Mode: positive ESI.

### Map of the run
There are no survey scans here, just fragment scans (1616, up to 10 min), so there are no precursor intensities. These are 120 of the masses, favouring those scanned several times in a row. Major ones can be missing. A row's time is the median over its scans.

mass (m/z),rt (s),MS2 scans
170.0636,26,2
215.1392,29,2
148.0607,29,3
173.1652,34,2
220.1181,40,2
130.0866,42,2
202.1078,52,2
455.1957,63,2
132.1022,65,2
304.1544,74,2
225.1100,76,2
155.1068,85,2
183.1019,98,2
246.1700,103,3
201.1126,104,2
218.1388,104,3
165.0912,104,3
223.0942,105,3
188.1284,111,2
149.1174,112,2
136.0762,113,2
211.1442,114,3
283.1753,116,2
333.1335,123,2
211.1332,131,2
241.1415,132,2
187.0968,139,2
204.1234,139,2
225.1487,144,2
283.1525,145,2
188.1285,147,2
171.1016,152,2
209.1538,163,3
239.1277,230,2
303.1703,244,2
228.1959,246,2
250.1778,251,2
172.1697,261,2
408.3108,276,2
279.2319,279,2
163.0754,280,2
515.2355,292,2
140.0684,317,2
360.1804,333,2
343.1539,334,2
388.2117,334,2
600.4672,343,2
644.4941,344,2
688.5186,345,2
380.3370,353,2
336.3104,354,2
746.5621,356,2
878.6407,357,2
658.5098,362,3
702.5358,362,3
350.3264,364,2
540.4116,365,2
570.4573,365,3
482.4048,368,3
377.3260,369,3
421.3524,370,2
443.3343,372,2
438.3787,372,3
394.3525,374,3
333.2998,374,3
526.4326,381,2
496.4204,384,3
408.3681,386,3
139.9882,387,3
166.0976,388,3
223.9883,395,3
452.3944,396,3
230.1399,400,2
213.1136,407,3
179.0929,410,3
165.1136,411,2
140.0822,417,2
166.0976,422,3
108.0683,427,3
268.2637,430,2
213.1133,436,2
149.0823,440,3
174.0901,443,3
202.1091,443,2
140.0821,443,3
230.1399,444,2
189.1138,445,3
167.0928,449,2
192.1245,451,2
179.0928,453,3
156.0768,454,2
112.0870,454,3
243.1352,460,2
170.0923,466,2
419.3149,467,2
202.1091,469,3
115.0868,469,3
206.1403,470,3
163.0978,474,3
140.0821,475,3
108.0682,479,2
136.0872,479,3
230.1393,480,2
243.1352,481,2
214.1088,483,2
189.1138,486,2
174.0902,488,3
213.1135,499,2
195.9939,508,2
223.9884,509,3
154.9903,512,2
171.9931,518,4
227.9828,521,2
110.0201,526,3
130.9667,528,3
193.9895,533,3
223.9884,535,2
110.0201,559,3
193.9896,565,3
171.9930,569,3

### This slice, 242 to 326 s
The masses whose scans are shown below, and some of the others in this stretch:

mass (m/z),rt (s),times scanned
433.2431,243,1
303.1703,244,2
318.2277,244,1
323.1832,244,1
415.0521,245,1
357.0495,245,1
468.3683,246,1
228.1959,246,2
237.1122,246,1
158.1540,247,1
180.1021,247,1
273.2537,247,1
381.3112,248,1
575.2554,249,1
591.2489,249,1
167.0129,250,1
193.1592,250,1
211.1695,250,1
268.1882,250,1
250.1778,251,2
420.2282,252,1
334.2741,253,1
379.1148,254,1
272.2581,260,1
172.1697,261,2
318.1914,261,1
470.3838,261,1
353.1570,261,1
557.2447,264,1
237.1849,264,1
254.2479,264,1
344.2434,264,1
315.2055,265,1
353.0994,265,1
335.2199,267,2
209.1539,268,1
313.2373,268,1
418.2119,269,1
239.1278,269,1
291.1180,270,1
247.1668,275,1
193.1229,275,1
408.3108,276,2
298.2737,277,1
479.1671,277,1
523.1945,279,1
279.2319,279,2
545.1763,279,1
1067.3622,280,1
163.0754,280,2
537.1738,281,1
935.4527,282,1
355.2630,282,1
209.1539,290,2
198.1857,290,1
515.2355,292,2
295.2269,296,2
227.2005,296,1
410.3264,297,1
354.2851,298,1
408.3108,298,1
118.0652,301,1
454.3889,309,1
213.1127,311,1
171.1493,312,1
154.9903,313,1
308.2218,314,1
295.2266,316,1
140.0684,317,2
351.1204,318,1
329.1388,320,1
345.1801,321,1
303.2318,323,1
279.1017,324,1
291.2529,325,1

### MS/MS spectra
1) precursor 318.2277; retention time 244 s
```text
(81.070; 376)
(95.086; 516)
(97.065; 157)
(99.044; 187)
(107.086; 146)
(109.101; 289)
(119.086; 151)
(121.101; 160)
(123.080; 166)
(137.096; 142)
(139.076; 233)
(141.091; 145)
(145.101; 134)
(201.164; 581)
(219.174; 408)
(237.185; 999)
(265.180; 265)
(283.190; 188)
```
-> C16H32NO5+; most likely C16H28O5 as [M+NH4]+. No structure assigned.
Assigned peaks:
283.190 C16H27O4+ (loss of H2O + NH3)
265.180 C16H25O3+ (loss of 2 H2O + NH3)
237.185 C15H25O2+
219.174 C15H23O+
201.164 C15H21+
145.101 C11H13+
141.091 C8H13O2+ (loss of C8H19NO3)
139.076 C8H11O2+
137.096 C9H13O+
123.080 C8H11O+
121.101 C9H13+
119.086 C9H11+
109.101 C8H13+
107.086 C8H11+
99.044 C5H7O2+
97.065 C6H9O+
95.086 C7H11+
81.070 C6H9+

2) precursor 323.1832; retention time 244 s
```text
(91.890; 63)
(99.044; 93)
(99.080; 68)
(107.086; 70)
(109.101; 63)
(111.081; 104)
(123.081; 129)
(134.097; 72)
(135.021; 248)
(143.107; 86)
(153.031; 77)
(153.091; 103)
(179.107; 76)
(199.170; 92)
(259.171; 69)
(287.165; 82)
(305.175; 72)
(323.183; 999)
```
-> Elutes with scan 1, and together they fit one molecule, C16H28O5, as [M+NH4]+ there and [M+Na]+ here. So this ion is probably C16H28NaO5+.
Assigned peaks:
323.183 C16H28NaO5+ (precursor)
199.170 C12H23O2+ (loss of C4H5NaO3)
179.107 C11H15O2+
153.091 C9H13O2+ (loss of C7H15NaO3)
143.107 C8H15O2+ (loss of C8H13NaO3)
123.081 C8H11O+
111.081 C7H11O+
109.101 C8H13+
107.086 C8H11+
99.080 C6H11O+
99.044 C5H7O2+

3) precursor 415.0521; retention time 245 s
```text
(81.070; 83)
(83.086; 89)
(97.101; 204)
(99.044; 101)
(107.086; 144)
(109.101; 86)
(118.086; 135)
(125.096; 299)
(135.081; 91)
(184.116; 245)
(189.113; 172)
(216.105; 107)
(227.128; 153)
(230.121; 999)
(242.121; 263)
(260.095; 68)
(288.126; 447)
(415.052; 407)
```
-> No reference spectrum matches. No confident formula. Small ions: 135.081 C9H11O+, 125.096 C8H13O+, 118.086 C5H12NO2+, 109.101 C8H13+, 107.086 C8H11+, 99.044 C5H7O2+, 97.101 C7H13+, 83.086 C6H11+, 81.070 C6H9+.

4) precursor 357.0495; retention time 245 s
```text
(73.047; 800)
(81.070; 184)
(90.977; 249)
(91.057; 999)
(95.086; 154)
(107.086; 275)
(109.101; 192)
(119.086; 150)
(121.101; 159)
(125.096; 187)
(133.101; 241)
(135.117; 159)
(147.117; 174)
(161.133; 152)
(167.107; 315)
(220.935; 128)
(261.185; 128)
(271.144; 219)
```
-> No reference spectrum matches. No confident formula. Small ions: 147.117 C11H15+, 135.117 C10H15+, 133.101 C10H13+, 125.096 C8H13O+, 121.101 C9H13+, 119.086 C9H11+, 109.101 C8H13+, 107.086 C8H11+, 95.086 C7H11+, 81.070 C6H9+.

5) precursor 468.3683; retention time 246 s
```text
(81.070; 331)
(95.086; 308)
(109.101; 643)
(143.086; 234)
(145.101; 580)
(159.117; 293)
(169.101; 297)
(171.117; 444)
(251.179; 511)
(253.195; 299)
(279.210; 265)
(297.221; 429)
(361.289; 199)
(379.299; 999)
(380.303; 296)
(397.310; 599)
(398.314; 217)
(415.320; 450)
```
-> C27H50NO5+; most likely C27H46O5 as [M+NH4]+. No structure assigned. Likely class: Steroids and steroid derivatives.
Assigned peaks:
415.320 C27H43O3+ (loss of 2 H2O + NH3)
397.310 C27H41O2+
379.299 C27H39O+
253.195 C19H25+
251.179 C19H23+
171.117 C13H15+
169.101 C13H13+
159.117 C12H15+
145.101 C11H13+
143.086 C11H11+
109.101 C8H13+
95.086 C7H11+
81.070 C6H9+

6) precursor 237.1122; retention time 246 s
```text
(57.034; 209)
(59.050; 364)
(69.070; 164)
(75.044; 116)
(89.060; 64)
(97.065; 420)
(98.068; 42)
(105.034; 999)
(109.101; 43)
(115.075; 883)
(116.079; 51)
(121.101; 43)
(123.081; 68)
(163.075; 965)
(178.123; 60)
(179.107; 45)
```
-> C13H17O4+; most likely C13H16O4 as [M+H]+. No structure assigned.
Assigned peaks:
179.107 C11H15O2+ (loss of C2H2O2)
163.075 C10H11O2+ (loss of C3H6O2)
123.081 C8H11O+ (loss of C5H6O3)
121.101 C9H13+ (loss of C4H4O4)
115.075 C6H11O2+ (loss of C7H6O2)
109.101 C8H13+ (loss of C5H4O4)
105.034 C7H5O+ (loss of C6H12O3)
97.065 C6H9O+ (loss of C7H8O3)
89.060 C4H9O2+ (loss of C9H8O2)
75.044 C3H7O2+ (loss of C10H10O2)
69.070 C5H9+ (loss of C8H8O4)
59.050 C3H7O+ (loss of C10H10O3)
57.034 C3H5O+ (loss of C10H12O3)

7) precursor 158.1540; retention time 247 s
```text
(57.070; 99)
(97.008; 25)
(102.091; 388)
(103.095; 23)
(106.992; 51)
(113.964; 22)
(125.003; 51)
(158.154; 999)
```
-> Composition C9H20NO+; not identified further.
Assigned peaks:
158.154 C9H20NO+ (precursor)
102.091 C5H12NO+ (loss of C4H8)
57.070 C4H9+ (loss of C5H11NO)

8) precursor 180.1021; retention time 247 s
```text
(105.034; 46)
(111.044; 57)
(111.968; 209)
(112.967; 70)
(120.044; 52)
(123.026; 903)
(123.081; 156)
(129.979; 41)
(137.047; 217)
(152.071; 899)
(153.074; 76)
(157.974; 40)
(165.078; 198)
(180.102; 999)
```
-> Composition C10H14NO2+; not identified further. May be an in-source fragment.
Assigned peaks:
180.102 C10H14NO2+ (precursor)
165.078 C9H11NO2+•
152.071 C8H10NO2+ (loss of C2H4)
137.047 C7H7NO2+•
123.081 C8H11O+ (loss of C2H3NO)
120.044 C7H6NO+ (loss of C3H8O)
111.044 C6H7O2+ (loss of C4H7N)
105.034 C7H5O+ (loss of C3H9NO)

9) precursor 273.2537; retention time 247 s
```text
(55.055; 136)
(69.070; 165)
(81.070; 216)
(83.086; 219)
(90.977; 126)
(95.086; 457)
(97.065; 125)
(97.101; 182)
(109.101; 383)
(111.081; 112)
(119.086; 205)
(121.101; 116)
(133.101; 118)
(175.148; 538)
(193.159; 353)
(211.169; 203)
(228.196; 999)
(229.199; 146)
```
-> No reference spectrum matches. Ranked ion formulas (unconfirmed): C15H33N2O2+ 0.16. Neutral losses: C2H7N to 228.196. Small ions: 109.101 C8H13+, 97.101 C7H13+, 95.086 C7H11+, 83.086 C6H11+, 81.070 C6H9+, 69.070 C5H9+, 55.055 C4H7+.

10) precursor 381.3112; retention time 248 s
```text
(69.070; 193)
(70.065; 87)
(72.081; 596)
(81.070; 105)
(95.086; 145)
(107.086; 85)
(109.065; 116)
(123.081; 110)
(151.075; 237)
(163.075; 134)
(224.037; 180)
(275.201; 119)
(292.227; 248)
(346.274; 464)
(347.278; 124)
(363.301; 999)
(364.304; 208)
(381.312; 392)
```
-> C22H41N2O3+; most likely C22H40N2O3 as [M+H]+. No structure assigned.
Assigned peaks:
381.312 C22H41N2O3+ (precursor)
363.301 C22H39N2O2+ (loss of H2O)
346.274 C22H36NO2+ (loss of H2O + NH3)
292.227 C18H30NO2+ (loss of C4H11NO)
163.075 C10H11O2+
151.075 C9H11O2+
123.081 C8H11O+
109.065 C7H9O+
107.086 C8H11+
95.086 C7H11+
81.070 C6H9+
72.081 C4H10N+
70.065 C4H8N+
69.070 C5H9+

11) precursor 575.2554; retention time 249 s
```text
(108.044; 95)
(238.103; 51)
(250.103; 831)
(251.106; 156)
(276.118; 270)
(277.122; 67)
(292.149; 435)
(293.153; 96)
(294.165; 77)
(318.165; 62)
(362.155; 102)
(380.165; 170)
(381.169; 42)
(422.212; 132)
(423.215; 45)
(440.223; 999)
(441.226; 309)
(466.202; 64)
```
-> [M+H]+ of C33H35FN2O6. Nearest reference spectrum para-Hydroxyatorvastatin, CC(C)c1c(C(=O)Nc2ccc(O)cc2)c(-c2ccccc2)c(-c2ccc(F)cc2)n1CCC(O)CC(O)CC(=O)O; the fit is partial, so an isomer is as likely. Alternative with the same formula: ortho-Hydroxyatorvastatin (CC(C)c1c(C(=O)Nc2ccccc2O)c(-c2ccccc2)c(-c2ccc(F)cc2)n1CCC(O)CC(O)CC(=O)O).
Assigned peaks:
318.165 C22H21FN+
294.165 C20H21FN+
292.149 C20H19FN+
276.118 C19H15FN+
250.103 C17H13FN+
238.103 C16H13FN+
108.044 C6H6NO+

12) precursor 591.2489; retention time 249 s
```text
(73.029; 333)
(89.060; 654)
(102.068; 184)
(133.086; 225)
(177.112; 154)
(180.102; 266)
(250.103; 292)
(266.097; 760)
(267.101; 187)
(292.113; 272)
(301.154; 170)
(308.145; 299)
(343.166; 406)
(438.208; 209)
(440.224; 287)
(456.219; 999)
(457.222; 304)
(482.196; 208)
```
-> Ion formula probably C33H36FN2O7+.
Assigned peaks:
301.154 C17H21N2O3+
250.103 C17H13FN+
180.102 C10H14NO2+
73.029 C3H5O2+

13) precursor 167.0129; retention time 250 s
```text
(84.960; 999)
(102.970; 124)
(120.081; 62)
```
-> Likely calcium adduct ion: CaC5H7N2O2+.

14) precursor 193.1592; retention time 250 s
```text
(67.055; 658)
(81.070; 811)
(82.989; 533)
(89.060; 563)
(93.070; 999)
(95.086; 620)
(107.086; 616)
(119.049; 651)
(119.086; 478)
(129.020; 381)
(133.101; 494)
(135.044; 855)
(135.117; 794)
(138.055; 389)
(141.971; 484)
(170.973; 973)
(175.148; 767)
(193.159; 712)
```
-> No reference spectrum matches. No confident formula. Neutral losses: H2O to 175.148. Small ions: 135.117 C10H15+, 133.101 C10H13+, 119.086 C9H11+, 107.086 C8H11+, 95.086 C7H11+, 93.070 C7H9+, 81.070 C6H9+, 67.055 C5H7+.

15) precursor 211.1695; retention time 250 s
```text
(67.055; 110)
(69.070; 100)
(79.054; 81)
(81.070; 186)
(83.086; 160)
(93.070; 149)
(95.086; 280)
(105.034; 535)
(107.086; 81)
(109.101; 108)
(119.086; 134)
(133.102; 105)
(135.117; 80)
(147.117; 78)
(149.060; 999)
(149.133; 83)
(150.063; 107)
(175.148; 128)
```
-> C13H23O2+; most likely C13H22O2 as [M+H]+. No structure assigned.

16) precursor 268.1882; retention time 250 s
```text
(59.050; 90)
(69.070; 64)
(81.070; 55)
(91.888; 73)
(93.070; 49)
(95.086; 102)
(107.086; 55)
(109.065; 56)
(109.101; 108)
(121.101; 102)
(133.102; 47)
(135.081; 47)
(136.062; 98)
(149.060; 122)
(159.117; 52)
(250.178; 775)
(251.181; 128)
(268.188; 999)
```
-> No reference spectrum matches. Ranked ion formulas (unconfirmed): C13H27NNaO3+ 0.21. Neutral losses: H2O to 250.178. Small ions: 136.062 C5H6N5+, 69.070 C5H9+, 59.050 C3H7O+.

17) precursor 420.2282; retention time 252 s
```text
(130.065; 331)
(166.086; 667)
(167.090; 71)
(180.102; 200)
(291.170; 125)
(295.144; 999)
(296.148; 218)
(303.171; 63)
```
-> Ion formula probably C25H30N3O3+.
Assigned peaks:
303.171 C17H23N2O3+ (loss of C8H7N)
295.144 C18H19N2O2+ (loss of C7H11NO)
291.170 C16H23N2O3+ (loss of C9H7N)
180.102 C10H14NO2+
166.086 C9H12NO2+
130.065 C9H8N+

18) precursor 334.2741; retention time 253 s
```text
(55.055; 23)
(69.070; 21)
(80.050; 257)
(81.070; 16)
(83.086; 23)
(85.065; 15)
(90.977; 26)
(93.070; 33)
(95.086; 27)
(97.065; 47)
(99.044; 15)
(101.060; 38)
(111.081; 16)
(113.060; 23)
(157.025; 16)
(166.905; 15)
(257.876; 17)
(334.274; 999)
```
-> C21H36NO2+; most likely C21H36NO2 as [M]+. No structure assigned.
Assigned peaks:
334.274 C21H36NO2+ (precursor)
113.060 C6H9O2+
111.081 C7H11O+
101.060 C5H9O2+
99.044 C5H7O2+
97.065 C6H9O+
95.086 C7H11+
93.070 C7H9+
85.065 C5H9O+
83.086 C6H11+
81.070 C6H9+
80.050 C5H6N+
69.070 C5H9+
55.055 C4H7+
Possible structures for C21H36NO2 [M]+ (probability):
16-pyridin-1-ium-1-ylhexadecanoic acid, O=C(O)CCCCCCCCCCCCCCC[n+]1ccccc1 0.31
something else 0.69

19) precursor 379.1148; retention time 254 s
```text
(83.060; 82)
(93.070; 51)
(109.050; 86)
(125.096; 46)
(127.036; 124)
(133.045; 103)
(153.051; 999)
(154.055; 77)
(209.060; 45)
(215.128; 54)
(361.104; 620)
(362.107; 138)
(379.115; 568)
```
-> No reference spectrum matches. No confident formula. Neutral losses: H2O to 361.104. Small ions: 93.070 C7H9+, 83.060 C4H7N2+.

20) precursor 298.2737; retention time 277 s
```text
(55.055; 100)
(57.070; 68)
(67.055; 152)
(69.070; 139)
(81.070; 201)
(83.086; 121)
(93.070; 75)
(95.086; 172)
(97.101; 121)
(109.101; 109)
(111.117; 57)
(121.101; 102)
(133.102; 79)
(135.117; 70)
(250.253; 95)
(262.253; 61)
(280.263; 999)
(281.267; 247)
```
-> C18H36NO2+; most likely C18H35NO2 as [M+H]+. No structure assigned.
Assigned peaks:
280.263 C18H34NO+ (loss of H2O)
262.253 C18H32N+ (loss of 2 H2O)
250.253 C17H32N+ (loss of CH4O2)
135.117 C10H15+
133.102 C10H13+
121.101 C9H13+
111.117 C8H15+ (loss of C10H21NO2)
109.101 C8H13+ (loss of C10H23NO2)
97.101 C7H13+
95.086 C7H11+
93.070 C7H9+
83.086 C6H11+
81.070 C6H9+
69.070 C5H9+
67.055 C5H7+
57.070 C4H9+
55.055 C4H7+

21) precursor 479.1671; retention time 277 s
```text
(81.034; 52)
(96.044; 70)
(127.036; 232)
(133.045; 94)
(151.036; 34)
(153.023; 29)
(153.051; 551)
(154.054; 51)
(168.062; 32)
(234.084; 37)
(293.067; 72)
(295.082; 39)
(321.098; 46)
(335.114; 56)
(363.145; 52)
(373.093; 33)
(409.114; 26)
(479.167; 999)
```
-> [M+H]+ of C21H24F2N6O3S; best candidate, uncertain: CCCSc1nc(NC2CC2c2ccc(F)c(F)c2)c2nnn(C3CC(O)C(O)C3O)c2n1.
Assigned peaks:
479.167 C21H25F2N6O3S+ (precursor)
409.114 C18H19F2N4O3S+ (loss of C3H6N2)
373.093 C18H15F2N4OS+ (loss of C3H10N2O2)
168.062 C9H8F2N+
153.023 C5H5N4S+
133.045 C9H6F+
96.044 C5H6NO+
81.034 C5H5O+
Possible structures for C21H24F2N6O3S [M+H]+ (probability):
CCCSc1nc(NC2CC2c2ccc(F)c(F)c2)c2nnn(C3CC(O)C(O)C3O)c2n1 0.66
something else 0.34

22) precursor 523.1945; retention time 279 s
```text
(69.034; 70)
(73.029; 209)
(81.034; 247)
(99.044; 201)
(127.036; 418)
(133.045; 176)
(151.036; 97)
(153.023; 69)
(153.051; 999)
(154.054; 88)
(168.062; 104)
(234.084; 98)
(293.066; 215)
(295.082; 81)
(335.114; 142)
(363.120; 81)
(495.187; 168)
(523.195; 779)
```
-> Putatively Ticagrelor (C23H28F2N6O4S, [M+H]+): CCCSc1nc(NC2CC2c2ccc(F)c(F)c2)c2nnn(C3CC(OCCO)C(O)C3O)c2n1 No standard was run, so an isomer is possible.
Assigned peaks:
523.195 C23H29F2N6O4S+ (precursor)
168.062 C9H8F2N+
153.023 C5H5N4S+
133.045 C9H6F+
99.044 C5H7O2+
81.034 C5H5O+
73.029 C3H5O2+
69.034 C4H5O+

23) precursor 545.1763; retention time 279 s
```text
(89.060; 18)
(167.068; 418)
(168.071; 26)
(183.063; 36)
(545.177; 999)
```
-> Elutes with scan 22, and the two masses fit one molecule, C23H28F2N6O4S, as [M+H]+ there and [M+Na]+ here. C23H28F2N6O4S, seen as [M+Na]+; assigned to Ticagrelor, CCCSc1nc(NC2CC2c2ccc(F)c(F)c2)c2nnn(C3CC(OCCO)C(O)C3O)c2n1. Another ion of the same compound would help confirm this.

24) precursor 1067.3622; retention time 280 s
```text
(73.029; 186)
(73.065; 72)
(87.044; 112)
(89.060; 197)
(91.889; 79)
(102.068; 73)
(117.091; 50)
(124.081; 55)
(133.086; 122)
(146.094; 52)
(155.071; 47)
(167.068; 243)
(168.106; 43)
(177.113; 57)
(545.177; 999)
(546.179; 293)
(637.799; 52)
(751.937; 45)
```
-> Elutes with scan 22, and the two masses fit one molecule, C23H28F2N6O4S, as [M+H]+ there and [2M+Na]+ here. The ion is then C46H56F4N12NaO8S2+.

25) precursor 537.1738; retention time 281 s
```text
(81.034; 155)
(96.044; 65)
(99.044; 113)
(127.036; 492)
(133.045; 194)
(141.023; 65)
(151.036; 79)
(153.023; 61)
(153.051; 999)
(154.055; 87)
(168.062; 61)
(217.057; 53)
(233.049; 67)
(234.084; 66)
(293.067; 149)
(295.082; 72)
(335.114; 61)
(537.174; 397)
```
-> C23H27F2N6O5S+; most likely C23H26F2N6O5S as [M+H]+. No structure assigned.
Assigned peaks:
537.174 C23H27F2N6O5S+ (precursor)
233.049 C10H9N4OS+
153.023 C5H5N4S+
99.044 C5H7O2+
96.044 C5H6NO+
81.034 C5H5O+
Possible structures for C23H26F2N6O5S [M+H]+ (probability):
CCCSc1nc(NC2CC2c2ccc(F)c(F)c2)c2nnn(C3CC(OCC(=O)O)C(O)C3O)c2n1 (in silico) 0.08
CCCSc1nc(NC2CC2c2ccc(F)c(F)c2)c2nnn(C3CC(OC(=O)OC)C(O)C3O)c2n1 (in silico) 0.03
something else 0.89

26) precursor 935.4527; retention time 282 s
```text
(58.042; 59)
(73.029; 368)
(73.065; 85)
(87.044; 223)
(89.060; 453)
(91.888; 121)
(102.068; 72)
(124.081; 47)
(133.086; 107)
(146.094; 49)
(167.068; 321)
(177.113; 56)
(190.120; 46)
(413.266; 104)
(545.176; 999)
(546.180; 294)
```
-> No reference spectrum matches. No confident formula. Small ions: 133.086 C6H13O3+, 89.060 C4H9O2+, 87.044 C4H7O2+, 73.065 C4H9O+, 73.029 C3H5O2+. Often a marker: 89.060 (polyethylene glycol unit); isomers are possible.

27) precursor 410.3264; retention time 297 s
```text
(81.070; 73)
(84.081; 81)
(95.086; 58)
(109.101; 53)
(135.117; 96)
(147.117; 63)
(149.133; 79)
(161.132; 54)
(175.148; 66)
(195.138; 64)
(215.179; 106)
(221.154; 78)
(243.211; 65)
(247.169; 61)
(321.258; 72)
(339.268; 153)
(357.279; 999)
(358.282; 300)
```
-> Composition C24H44NO4+; not identified further.
Assigned peaks:
357.279 C24H37O2+ (loss of 2 H2O + NH3)
339.268 C24H35O+
321.258 C24H33+
221.154 C14H21O2+ (loss of C10H23NO2)
215.179 C16H23+
195.138 C12H19O2+
175.148 C13H19+
161.132 C12H17+
149.133 C11H17+
147.117 C11H15+
135.117 C10H15+
109.101 C8H13+
95.086 C7H11+
81.070 C6H9+

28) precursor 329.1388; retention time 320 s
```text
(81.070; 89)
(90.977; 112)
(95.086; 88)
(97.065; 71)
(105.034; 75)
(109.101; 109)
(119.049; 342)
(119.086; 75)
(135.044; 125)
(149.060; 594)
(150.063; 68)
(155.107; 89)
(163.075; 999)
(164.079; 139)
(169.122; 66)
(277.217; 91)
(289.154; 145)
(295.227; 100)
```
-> C19H21O5+; most likely C19H20O5 as [M+H]+. No structure assigned.
Assigned peaks:
163.075 C10H11O2+ (loss of C9H10O3)
155.107 C9H15O2+ (loss of C10H6O3)
149.060 C9H9O2+ (loss of C10H12O3)
135.044 C8H7O2+ (loss of C11H14O3)
119.086 C9H11+
119.049 C8H7O+
109.101 C8H13+
105.034 C7H5O+
97.065 C6H9O+
95.086 C7H11+
81.070 C6H9+

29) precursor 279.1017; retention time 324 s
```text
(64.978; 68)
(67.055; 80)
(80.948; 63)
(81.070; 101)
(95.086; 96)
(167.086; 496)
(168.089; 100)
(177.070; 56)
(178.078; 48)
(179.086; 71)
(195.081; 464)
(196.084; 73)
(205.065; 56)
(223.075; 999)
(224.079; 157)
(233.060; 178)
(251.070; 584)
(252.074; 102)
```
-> Composition C18H15O3+; not identified further.
Assigned peaks:
251.070 C16H11O3+ (loss of C2H4)
233.060 C16H9O2+ (loss of C2H6O)
223.075 C15H11O2+ (loss of C3H4O)
205.065 C15H9O+ (loss of C3H6O2)
195.081 C14H11O+ (loss of C4H4O2)
179.086 C14H11+ (loss of C4H4O3)
177.070 C14H9+ (loss of C4H6O3)
167.086 C13H11+ (loss of C5H4O3)
81.070 C6H9+ (loss of C12H6O3)
67.055 C5H7+

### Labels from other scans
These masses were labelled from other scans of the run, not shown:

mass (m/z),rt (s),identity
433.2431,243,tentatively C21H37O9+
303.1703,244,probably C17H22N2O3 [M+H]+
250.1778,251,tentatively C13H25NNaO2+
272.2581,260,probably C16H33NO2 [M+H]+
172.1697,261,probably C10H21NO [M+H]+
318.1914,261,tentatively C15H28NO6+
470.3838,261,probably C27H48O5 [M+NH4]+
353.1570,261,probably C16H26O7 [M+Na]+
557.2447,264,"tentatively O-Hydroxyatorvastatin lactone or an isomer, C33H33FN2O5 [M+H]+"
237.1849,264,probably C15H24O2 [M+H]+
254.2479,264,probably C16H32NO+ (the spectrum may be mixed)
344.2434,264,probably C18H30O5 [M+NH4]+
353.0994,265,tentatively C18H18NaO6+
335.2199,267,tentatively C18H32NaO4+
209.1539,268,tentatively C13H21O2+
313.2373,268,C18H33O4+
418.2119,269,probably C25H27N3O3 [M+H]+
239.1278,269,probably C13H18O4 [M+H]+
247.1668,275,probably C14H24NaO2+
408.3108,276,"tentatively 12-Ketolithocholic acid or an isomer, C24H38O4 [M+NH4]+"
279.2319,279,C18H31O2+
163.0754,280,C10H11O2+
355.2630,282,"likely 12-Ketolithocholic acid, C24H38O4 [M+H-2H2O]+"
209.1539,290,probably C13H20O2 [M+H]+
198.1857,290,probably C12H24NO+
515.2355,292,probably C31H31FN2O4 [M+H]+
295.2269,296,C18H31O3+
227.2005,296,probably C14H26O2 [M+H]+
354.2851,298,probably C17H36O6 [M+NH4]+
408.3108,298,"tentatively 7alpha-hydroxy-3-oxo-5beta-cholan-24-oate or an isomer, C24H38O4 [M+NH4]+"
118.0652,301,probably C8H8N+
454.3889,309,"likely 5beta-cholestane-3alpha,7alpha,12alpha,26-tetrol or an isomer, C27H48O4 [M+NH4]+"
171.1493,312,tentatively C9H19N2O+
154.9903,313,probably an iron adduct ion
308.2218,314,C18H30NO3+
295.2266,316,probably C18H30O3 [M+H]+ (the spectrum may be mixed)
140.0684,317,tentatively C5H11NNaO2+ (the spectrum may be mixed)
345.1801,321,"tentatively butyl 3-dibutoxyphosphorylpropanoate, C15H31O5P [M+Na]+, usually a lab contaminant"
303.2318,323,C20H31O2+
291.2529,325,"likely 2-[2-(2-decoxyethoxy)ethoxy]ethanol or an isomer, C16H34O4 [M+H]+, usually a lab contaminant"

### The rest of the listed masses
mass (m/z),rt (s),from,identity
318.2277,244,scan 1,probably C16H28O5 [M+NH4]+
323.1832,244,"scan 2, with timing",probably [M+Na]+ of the molecule that gives 318.2277 (C16H28O5)
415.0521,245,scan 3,unknown
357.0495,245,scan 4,unknown
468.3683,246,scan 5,probably C27H46O5 [M+NH4]+
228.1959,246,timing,probably [M+NH4]+ of the molecule that gives 211.1695 (C13H22O2)
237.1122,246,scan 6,probably C13H16O4 [M+H]+
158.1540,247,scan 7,C9H20NO+
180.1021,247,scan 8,C10H14NO2+
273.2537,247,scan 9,unknown
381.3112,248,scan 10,probably C22H40N2O3 [M+H]+
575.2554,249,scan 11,"tentatively para-Hydroxyatorvastatin or an isomer, C33H35FN2O6 [M+H]+"
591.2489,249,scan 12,tentatively C33H36FN2O7+
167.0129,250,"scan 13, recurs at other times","probably a calcium adduct ion (perhaps background, or a peak's tail)"
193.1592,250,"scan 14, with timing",probably [M+H-H2O]+ of the molecule that gives 211.1695 (C13H22O2)
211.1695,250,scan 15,probably C13H22O2 [M+H]+
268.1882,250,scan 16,unknown
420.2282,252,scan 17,tentatively C25H30N3O3+
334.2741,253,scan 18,probably C21H36NO2 [M]+
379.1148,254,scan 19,unknown
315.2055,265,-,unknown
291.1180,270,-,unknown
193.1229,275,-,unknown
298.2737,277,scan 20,probably C18H35NO2 [M+H]+
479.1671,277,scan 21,"tentatively CCCSc1nc(NC2CC2c2ccc(F)c(F)c2)c2nnn(C3CC(O)C(O)C3O)c2n1, C21H24F2N6O3S [M+H]+"
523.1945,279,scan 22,"putatively Ticagrelor, C23H28F2N6O4S [M+H]+"
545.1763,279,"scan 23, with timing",probably [M+Na]+ of the molecule that gives 523.1945 (putatively Ticagrelor)
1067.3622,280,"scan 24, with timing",probably [2M+Na]+ of the molecule that gives 523.1945 (putatively Ticagrelor)
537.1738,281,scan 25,probably C23H26F2N6O5S [M+H]+
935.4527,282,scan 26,unknown
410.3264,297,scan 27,C24H44NO4+
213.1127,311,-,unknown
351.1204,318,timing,probably [M+Na]+ of the molecule that gives 329.1388 (C19H20O5)
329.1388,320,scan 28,probably C19H20O5 [M+H]+
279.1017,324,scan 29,C18H15O3+

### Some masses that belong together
- At 244 s, 2 masses probably come from one molecule, C16H28O5: 318.2277 [M+NH4]+ and 323.1832 [M+Na]+.
- At 250 s, 3 masses probably come from one molecule, C13H22O2: 211.1695 [M+H]+, 228.1959 [M+NH4]+ and 193.1592 [M+H-H2O]+.
- At 279 s, 3 masses probably come from one molecule, putatively Ticagrelor (C23H28F2N6O4S): 523.1945 [M+H]+, 545.1763 [M+Na]+ and 1067.3622 [2M+Na]+.
- At 320 s, 2 masses probably come from one molecule, C19H20O5: 329.1388 [M+H]+ and 351.1204 [M+Na]+.